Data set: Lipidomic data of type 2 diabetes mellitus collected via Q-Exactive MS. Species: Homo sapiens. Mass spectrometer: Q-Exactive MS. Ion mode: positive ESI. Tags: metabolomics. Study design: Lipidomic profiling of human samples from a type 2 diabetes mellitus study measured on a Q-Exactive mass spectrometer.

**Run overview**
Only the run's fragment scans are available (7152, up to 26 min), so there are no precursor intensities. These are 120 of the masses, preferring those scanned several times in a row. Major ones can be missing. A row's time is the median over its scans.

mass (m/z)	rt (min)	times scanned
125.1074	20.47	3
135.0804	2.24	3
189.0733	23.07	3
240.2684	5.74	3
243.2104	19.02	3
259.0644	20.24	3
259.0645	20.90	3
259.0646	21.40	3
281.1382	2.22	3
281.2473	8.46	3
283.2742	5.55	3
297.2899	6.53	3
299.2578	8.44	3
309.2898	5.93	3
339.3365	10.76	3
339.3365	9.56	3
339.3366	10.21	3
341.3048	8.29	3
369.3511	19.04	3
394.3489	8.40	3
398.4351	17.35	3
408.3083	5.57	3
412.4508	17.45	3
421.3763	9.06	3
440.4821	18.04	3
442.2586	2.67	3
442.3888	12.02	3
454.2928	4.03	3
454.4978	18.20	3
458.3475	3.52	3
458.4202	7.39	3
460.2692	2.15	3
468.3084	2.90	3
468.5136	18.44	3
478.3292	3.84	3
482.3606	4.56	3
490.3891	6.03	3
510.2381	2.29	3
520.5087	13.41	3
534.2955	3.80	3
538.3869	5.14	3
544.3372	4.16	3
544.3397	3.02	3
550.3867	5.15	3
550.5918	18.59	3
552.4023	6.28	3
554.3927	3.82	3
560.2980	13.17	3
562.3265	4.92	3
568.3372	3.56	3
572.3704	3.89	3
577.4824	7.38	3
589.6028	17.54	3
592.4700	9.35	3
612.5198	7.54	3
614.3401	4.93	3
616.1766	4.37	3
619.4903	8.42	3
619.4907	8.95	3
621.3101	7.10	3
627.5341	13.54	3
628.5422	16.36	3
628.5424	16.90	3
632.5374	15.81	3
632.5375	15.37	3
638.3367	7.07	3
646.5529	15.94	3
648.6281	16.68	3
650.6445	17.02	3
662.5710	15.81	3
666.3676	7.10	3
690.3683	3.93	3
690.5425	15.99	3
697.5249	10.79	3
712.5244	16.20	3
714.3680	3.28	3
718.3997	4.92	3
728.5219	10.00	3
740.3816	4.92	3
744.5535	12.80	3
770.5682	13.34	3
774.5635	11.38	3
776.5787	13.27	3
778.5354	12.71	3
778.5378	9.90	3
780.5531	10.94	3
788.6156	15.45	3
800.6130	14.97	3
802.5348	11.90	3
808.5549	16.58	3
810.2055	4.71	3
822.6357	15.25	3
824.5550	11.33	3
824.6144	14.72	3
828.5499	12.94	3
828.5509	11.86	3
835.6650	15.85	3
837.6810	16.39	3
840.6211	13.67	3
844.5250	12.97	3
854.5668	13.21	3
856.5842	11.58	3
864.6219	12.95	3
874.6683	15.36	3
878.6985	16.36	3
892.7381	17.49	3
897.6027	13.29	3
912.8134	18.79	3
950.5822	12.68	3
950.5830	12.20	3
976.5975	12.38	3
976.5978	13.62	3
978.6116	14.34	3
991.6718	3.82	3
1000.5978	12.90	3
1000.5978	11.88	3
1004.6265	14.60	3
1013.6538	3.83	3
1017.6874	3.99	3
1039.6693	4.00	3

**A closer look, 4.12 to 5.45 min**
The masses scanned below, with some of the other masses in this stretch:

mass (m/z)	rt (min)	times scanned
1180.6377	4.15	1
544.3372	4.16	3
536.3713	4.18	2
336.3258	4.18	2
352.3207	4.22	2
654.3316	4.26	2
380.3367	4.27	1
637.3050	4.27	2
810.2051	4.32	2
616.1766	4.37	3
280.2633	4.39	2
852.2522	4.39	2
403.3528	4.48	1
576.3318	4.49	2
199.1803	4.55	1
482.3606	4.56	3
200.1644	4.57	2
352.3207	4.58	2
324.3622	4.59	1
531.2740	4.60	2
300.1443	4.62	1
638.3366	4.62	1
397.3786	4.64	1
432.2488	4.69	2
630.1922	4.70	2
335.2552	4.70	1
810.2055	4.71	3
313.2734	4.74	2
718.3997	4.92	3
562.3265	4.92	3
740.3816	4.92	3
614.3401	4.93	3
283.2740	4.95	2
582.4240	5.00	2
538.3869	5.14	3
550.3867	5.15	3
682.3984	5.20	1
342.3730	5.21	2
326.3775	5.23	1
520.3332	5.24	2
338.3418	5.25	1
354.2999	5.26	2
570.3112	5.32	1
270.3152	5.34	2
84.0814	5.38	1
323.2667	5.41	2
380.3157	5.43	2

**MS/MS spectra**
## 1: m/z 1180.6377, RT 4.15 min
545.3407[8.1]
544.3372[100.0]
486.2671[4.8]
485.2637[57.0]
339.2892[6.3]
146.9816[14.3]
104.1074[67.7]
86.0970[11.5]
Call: Low-mass fragments fit 104.1074 C5H14NO+, 86.0970 C5H12N+. Commonly read as 104.1074 (choline), though other structures fit. No confident formula. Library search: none.

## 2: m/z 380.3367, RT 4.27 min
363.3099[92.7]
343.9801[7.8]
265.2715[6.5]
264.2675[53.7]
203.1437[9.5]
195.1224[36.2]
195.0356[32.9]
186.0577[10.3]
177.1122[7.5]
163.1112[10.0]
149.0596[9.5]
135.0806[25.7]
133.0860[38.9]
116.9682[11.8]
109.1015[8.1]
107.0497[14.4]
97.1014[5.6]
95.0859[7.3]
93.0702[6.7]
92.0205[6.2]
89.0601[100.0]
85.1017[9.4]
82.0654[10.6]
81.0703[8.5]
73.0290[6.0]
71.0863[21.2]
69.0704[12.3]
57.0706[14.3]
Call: [M+NH4]+ of C20H42O5; a weak lead is 3,6,9,12-Tetraoxatetracosan-1-ol, CCCCCCCCCCCCOCCOCCOCCOCCO or something close to it. Confidence 0.68. Likely class: Organooxygen compounds.
Peak formulas, by exact mass: m/z 57.0706 C4H9+; m/z 69.0704 C5H9+; m/z 71.0863 C5H11+; m/z 73.0290 C3H5O2+; m/z 81.0703 C6H9+; m/z 85.1017 C6H13+; m/z 93.0702 C7H9+; m/z 95.0859 C7H11+; m/z 97.1014 C7H13+; m/z 107.0497 C7H7O+; m/z 109.1015 C8H13+; m/z 135.0806 C9H11O+; m/z 163.1112 C11H15O+; m/z 195.1224 C8H19O5+

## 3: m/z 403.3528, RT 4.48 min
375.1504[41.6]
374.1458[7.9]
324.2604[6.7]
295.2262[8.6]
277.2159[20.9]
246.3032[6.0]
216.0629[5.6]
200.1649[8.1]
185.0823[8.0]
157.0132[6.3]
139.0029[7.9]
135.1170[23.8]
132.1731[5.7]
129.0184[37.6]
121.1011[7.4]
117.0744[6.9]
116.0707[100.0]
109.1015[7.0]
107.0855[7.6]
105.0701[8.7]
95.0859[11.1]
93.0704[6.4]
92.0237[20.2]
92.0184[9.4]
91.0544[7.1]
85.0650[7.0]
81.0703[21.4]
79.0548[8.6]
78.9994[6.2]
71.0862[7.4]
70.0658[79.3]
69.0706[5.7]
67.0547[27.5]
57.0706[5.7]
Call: Low-mass fragments fit 135.1170 C10H15+, 129.0184 C5H5O4+, 121.1011 C9H13+, 116.0707 C5H10NO2+, 109.1015 C8H13+, 107.0855 C8H11+, 105.0701 C8H9+, 95.0859 C7H11+, 93.0704 C7H9+, 91.0544 C7H7+, 85.0650 C5H9O+, 81.0703 C6H9+, 79.0548 C6H7+, 71.0862 C5H11+, 70.0658 C4H8N+, 69.0706 C5H9+, 67.0547 C5H7+, 57.0706 C4H9+. Commonly read as 70.0658 (proline immonium), though other structures fit. No confident formula. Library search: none.

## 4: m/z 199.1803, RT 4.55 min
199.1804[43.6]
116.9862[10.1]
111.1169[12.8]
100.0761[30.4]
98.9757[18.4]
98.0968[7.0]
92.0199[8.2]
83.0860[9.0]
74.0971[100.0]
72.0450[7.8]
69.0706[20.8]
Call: Likely formula C11H22N2O ([M+H]+, ion C11H23N2O+). Confidence 0.80.
Possible structures for C11H22N2O [M+H]+ (probability): 3-cyclohexyl-1,1-diethylurea, CCN(CC)C(=O)NC1CCCCC1 0.18; something else 0.82
Peak formulas, by exact mass: m/z 69.0706 C5H9+; m/z 72.0450 C3H6NO+; m/z 74.0971 C4H12N+; m/z 83.0860 C6H11+; m/z 98.0968 C6H12N+; m/z 100.0761 C5H10NO+ (C6H13N lost); m/z 111.1169 C8H15+ (C3H8N2O lost); m/z 199.1804 C11H23N2O+ (precursor)

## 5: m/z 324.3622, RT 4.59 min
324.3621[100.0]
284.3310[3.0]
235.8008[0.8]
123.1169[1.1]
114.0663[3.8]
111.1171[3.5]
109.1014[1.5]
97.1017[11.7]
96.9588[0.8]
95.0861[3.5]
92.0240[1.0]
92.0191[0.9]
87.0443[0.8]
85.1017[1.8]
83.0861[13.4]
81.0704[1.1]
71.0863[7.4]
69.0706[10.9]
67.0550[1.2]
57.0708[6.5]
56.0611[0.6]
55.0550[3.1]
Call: Likely formula C22H45N ([M+H]+, ion C22H46N+). Confidence 0.73.
Peak formulas, by exact mass: m/z 55.0550 C4H7+; m/z 57.0708 C4H9+; m/z 67.0550 C5H7+; m/z 69.0706 C5H9+; m/z 71.0863 C5H11+; m/z 81.0704 C6H9+; m/z 83.0861 C6H11+; m/z 85.1017 C6H13+; m/z 95.0861 C7H11+; m/z 97.1017 C7H13+; m/z 109.1014 C8H13+; m/z 111.1171 C8H15+; m/z 123.1169 C9H15+; m/z 284.3310 C19H42N+ (C3H4 lost); m/z 324.3621 C22H46N+ (precursor)

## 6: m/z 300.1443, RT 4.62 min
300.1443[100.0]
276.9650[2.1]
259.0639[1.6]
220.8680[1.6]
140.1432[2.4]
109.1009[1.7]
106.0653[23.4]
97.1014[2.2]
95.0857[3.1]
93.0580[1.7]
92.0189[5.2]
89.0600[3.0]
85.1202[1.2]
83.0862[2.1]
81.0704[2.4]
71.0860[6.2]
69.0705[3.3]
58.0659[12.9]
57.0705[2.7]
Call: Low-mass fragments fit 140.1432 C9H18N+, 109.1009 C8H13+, 106.0653 C7H8N+, 97.1014 C7H13+, 95.0857 C7H11+, 89.0600 C4H9O2+, 83.0862 C6H11+, 81.0704 C6H9+, 71.0860 C5H11+, 69.0705 C5H9+, 57.0705 C4H9+. No confident formula. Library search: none.

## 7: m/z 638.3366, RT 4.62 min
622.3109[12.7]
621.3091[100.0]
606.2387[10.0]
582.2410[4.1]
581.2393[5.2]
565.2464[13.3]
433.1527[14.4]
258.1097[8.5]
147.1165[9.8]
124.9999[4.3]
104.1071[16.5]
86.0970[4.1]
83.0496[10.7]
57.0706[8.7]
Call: Low-mass fragments fit 104.1071 C5H14NO+, 83.0496 C5H7O+. Commonly read as 104.1071 (choline), though other structures fit. No confident formula. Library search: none.

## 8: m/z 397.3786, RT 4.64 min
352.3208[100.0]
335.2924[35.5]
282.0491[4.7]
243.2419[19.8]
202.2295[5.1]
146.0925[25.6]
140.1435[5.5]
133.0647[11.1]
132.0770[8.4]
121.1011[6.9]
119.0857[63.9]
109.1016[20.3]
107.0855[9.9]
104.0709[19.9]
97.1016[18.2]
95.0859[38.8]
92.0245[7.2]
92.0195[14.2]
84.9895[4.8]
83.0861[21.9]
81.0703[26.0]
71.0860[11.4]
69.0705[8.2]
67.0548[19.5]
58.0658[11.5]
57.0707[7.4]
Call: Mass differences fit C2H7N to 352.3208. Low-mass fragments fit 146.0925 C5H12N3O2+, 140.1435 C9H18N+, 133.0647 C9H9O+, 121.1011 C9H13+, 119.0857 C9H11+, 109.1016 C8H13+, 107.0855 C8H11+, 104.0709 C4H10NO2+, 97.1016 C7H13+, 95.0859 C7H11+, 92.0245 C4H2N3+, 83.0861 C6H11+, 81.0703 C6H9+, 71.0860 C5H11+, 69.0705 C5H9+, 67.0548 C5H7+, 58.0658 C3H8N+. Tentative formulas, best first: C24H49N2O2+, score 0.46. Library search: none.

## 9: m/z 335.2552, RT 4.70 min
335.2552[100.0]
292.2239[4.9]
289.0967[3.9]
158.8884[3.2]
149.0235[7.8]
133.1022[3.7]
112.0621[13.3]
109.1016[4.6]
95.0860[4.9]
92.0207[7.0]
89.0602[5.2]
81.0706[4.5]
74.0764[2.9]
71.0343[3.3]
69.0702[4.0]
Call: Ion formula C19H36NaO3+; adduct and structure open. Another ion of the same compound would help confirm this.

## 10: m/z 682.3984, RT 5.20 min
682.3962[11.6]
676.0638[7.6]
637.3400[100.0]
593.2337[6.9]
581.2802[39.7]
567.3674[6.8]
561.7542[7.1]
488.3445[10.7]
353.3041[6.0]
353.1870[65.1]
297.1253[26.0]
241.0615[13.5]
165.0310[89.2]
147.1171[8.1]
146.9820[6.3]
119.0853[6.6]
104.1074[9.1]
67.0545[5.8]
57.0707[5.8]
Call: Low-mass fragments fit 147.1171 C11H15+, 119.0853 C9H11+, 104.1074 C5H14NO+, 67.0545 C5H7+. No confident formula. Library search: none.

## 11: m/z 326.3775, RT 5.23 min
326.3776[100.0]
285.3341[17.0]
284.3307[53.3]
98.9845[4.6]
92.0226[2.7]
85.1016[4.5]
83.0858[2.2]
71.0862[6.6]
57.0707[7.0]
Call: Ion formula C22H48N+; adduct and structure open.

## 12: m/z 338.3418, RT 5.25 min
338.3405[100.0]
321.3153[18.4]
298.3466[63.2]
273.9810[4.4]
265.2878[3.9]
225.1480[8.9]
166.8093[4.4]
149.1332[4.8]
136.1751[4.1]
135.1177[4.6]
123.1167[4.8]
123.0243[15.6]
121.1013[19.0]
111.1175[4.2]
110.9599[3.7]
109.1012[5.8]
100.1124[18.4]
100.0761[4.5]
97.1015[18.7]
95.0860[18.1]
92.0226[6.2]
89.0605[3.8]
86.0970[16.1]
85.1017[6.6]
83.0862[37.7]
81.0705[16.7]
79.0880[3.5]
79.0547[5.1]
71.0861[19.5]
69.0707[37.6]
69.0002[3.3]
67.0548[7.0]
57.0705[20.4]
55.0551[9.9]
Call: Tentatively the lipid FA 22:1 amide (C22H43NO, [M+H]+). Confidence 0.58.
Peak formulas, by exact mass: m/z 55.0551 C4H7+; m/z 57.0705 C4H9+; m/z 67.0548 C5H7+; m/z 69.0707 C5H9+; m/z 71.0861 C5H11+; m/z 79.0547 C6H7+; m/z 81.0705 C6H9+; m/z 83.0862 C6H11+; m/z 85.1017 C6H13+; m/z 86.0970 C5H12N+; m/z 95.0860 C7H11+; m/z 97.1015 C7H13+; m/z 100.0761 C5H10NO+; m/z 100.1124 C6H14N+; m/z 109.1012 C8H13+; m/z 111.1175 C8H15+; m/z 121.1013 C9H13+; m/z 123.1167 C9H15+; m/z 135.1177 C10H15+; m/z 149.1332 C11H17+; m/z 321.3153 C22H41O+ (NH3 lost); m/z 338.3405 C22H44NO+ (precursor)

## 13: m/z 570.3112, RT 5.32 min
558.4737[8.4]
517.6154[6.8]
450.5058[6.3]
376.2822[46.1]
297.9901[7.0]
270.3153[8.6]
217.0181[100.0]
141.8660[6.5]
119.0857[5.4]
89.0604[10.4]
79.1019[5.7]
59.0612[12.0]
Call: Low-mass fragments fit 119.0857 C9H11+, 89.0604 C4H9O2+. Tentative formulas, best first: C29H50NO6P2+, score 0.26. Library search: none.

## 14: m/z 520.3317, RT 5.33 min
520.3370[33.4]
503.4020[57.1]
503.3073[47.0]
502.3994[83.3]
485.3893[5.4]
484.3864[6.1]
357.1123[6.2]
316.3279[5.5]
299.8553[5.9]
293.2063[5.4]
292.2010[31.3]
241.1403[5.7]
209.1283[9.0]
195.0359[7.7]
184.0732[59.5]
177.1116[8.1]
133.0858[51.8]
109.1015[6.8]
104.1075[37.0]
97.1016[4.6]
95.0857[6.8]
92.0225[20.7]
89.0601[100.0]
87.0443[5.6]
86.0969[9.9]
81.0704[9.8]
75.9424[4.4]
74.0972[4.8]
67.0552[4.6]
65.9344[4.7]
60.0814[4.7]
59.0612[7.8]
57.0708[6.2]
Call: Mass differences fit NH3 to 503.3073. Low-mass fragments fit 133.0858 C6H13O3+, 109.1015 C8H13+, 104.1075 C5H14NO+, 95.0857 C7H11+, 89.0601 C4H9O2+, 87.0443 C4H7O2+, 86.0969 C5H12N+, 81.0704 C6H9+. Commonly read as 133.0858 (polyethylene glycol unit), 104.1075 (choline), 89.0601 (polyethylene glycol unit), though other structures fit. No confident formula. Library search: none.

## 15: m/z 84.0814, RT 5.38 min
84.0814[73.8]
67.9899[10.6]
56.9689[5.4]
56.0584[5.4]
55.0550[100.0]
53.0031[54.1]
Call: Ion formula probably C5H10N+. Confidence 0.85.
Peak formulas, by exact mass: m/z 55.0550 C4H7+ (CH3N lost); m/z 84.0814 C5H10N+ (precursor)

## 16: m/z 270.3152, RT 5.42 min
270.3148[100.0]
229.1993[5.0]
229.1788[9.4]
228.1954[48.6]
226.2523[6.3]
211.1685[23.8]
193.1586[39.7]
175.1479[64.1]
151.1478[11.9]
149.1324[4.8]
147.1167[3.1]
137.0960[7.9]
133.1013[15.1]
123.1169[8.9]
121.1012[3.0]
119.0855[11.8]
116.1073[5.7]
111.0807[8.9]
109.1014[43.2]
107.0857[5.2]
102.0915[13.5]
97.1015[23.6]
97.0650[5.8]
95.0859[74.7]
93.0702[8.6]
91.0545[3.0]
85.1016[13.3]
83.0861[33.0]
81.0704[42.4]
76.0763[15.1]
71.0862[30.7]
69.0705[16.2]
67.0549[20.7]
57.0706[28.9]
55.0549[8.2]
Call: Ion formula C18H40N+; adduct and structure open.

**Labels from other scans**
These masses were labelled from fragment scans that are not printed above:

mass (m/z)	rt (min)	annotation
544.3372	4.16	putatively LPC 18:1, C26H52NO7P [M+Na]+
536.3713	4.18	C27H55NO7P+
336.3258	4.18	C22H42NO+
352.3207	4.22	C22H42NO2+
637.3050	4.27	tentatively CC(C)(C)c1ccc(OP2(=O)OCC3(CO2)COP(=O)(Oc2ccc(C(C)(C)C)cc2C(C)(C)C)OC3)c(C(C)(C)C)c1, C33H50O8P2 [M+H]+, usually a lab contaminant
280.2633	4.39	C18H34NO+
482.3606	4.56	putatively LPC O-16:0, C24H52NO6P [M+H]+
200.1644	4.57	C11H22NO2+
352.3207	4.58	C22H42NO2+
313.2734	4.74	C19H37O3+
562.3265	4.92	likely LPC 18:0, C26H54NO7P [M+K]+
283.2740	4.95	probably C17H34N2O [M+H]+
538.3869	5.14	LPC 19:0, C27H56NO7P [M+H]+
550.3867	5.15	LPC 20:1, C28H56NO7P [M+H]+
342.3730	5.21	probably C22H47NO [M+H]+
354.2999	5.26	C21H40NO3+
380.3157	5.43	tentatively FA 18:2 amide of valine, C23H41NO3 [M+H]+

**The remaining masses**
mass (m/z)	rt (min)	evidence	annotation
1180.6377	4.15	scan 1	not assigned
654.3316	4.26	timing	probably [M+NH4]+ of the molecule that gives 637.3050 (C33H50O8P2), usually a lab contaminant
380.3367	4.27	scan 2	tentatively 3,6,9,12-Tetraoxatetracosan-1-ol or an isomer, C20H42O5 [M+NH4]+, usually a lab contaminant
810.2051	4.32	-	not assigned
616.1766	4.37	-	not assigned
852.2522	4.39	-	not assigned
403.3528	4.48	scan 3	not assigned
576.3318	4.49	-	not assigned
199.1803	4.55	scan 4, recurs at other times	probably C11H22N2O [M+H]+ (perhaps background, or a peak's tail)
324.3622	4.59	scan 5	probably C22H45N [M+H]+
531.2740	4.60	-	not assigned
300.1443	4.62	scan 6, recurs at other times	not assigned (perhaps background, or a peak's tail)
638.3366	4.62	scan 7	not assigned
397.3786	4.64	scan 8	not assigned
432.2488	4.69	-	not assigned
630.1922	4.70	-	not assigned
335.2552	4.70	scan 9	probably C19H36NaO3+
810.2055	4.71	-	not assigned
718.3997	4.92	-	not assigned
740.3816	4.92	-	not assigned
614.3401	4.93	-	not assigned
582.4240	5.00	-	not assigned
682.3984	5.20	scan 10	not assigned
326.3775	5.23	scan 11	probably C22H48N+
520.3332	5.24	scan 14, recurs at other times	not assigned (perhaps background, or a peak's tail)
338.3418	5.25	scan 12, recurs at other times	tentatively FA 22:1 amide, C22H43NO [M+H]+, usually a lab contaminant (perhaps background, or a peak's tail)
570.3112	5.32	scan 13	not assigned
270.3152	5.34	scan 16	probably C18H40N+
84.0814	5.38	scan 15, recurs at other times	tentatively C5H10N+ (perhaps background, or a peak's tail)
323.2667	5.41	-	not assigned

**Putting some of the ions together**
- At 4.27 min, 2 masses probably come from one molecule, tentatively CC(C)(C)c1ccc(OP2(=O)OCC3(CO2)COP(=O)(Oc2ccc(C(C)(C)C)cc2C(C)(C)C)OC3)c(C(C)(C)C)c1 (C33H50O8P2), usually a lab contaminant: 637.3050 [M+H]+ and 654.3316 [M+NH4]+.